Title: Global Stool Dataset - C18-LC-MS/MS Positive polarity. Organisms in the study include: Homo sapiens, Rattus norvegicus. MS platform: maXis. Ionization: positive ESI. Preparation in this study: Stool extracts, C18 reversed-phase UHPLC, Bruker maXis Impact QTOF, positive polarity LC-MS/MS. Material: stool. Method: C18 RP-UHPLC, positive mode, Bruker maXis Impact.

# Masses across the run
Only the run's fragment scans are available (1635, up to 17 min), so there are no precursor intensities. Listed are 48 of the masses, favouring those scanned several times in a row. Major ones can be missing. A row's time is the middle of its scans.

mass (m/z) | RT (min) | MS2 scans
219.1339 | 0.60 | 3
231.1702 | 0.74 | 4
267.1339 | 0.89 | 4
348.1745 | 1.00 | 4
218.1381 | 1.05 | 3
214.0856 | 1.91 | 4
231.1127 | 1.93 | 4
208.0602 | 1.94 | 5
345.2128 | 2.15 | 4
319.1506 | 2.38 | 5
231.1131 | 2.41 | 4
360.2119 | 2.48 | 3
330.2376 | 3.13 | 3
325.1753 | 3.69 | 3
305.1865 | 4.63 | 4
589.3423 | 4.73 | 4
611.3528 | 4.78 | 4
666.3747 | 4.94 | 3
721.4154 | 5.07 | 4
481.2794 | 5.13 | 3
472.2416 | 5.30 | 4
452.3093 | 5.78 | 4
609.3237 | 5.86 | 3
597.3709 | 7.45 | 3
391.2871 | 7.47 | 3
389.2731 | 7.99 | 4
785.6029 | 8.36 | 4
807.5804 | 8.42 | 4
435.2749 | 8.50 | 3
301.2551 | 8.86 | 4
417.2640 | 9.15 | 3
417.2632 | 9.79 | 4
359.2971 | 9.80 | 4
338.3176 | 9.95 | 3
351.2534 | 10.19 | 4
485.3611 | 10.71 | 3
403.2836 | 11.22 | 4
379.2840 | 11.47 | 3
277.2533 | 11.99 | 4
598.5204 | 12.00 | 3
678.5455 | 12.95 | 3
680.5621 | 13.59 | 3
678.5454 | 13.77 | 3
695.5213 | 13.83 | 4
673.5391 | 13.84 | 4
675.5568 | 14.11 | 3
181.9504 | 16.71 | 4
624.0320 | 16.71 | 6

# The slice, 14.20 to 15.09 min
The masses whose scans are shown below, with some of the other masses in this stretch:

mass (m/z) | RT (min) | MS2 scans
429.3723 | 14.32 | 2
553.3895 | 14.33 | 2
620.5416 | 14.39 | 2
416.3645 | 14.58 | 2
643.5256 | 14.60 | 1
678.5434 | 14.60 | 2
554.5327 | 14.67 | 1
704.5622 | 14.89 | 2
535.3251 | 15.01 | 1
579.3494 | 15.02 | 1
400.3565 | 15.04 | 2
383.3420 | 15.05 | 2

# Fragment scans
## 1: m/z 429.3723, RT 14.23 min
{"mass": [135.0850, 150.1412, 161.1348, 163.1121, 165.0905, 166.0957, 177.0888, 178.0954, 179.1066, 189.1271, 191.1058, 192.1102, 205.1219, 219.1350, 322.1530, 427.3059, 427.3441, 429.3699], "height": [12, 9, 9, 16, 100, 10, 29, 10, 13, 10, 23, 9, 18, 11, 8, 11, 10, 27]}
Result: Best ion formula, uncertain: C29H49O2+. (p = 0.77).
Peak formulas, by exact mass:
  161.1348: C12H17+
  163.1121: C11H15O+
  165.0905: C10H13O2+
  179.1066: C11H15O2+
  189.1271: C13H17O+
  191.1058: C12H15O2+
  205.1219: C13H17O2+
  429.3699: C29H49O2+ precursor

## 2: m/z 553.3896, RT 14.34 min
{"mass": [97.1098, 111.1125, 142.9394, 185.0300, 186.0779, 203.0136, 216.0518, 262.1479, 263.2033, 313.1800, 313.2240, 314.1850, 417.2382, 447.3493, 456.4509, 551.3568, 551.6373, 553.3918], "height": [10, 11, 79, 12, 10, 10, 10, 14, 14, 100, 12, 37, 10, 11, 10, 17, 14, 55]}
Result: Best ion formula, uncertain: C30H58NaO5S+. This scan alone may not settle the call.

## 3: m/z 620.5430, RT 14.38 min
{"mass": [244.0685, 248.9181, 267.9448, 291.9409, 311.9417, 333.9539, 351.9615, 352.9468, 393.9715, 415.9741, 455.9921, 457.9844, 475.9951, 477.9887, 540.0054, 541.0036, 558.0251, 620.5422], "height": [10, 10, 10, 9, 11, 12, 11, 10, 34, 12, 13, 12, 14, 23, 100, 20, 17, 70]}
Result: Likely inorganic or metal-containing ion. This scan alone may not settle the call. (p = 0.78)

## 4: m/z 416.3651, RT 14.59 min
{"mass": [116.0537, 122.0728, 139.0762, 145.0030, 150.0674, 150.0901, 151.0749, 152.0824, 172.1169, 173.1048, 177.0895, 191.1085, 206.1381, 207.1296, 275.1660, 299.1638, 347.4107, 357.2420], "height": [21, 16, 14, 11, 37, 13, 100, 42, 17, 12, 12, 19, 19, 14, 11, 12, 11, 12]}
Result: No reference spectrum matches. Formula candidates: C26H46N3O+ 0.09.

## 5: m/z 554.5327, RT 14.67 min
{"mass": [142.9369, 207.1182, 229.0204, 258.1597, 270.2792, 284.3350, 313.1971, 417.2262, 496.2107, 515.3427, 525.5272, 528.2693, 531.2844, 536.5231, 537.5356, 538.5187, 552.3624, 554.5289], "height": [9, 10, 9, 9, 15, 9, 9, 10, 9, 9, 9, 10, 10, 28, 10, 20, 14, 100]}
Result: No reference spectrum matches. Formula candidates: C38H68NO+ 0.53. If right, neutral C38H67NO, [M+H]+. If C38H68NO+: assigned product ions: 536.5231 C38H66N+, 284.3350 C19H42N+, 270.2792 C17H36NO+. Losses from the precursor: H2O to 536.5231.

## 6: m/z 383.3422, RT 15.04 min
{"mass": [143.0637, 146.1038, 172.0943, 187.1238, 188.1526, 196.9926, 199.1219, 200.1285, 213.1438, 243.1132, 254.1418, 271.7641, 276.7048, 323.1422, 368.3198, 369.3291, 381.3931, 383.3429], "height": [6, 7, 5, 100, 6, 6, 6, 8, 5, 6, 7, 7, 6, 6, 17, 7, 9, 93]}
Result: Best ion formula, uncertain: C26H43N2+. This scan alone may not settle the call. (p = 0.74).
Peak formulas, by exact mass:
  187.1238: C12H15N2+ (loss of C14H28)
  199.1219: C13H15N2+ (loss of C13H28)
  369.3291: C25H41N2+ (loss of CH2)
  383.3429: C26H43N2+ precursor

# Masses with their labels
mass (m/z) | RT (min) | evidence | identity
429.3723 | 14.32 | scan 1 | tentatively C29H49O2+
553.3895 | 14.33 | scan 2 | tentatively C30H58NaO5S+
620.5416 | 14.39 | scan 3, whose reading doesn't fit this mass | no label
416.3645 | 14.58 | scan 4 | no label
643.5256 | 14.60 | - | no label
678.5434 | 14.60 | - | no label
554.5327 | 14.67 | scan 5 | no label
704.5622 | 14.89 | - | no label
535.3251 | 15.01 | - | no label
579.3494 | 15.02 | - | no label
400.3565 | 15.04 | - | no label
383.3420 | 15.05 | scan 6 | tentatively C26H43N2+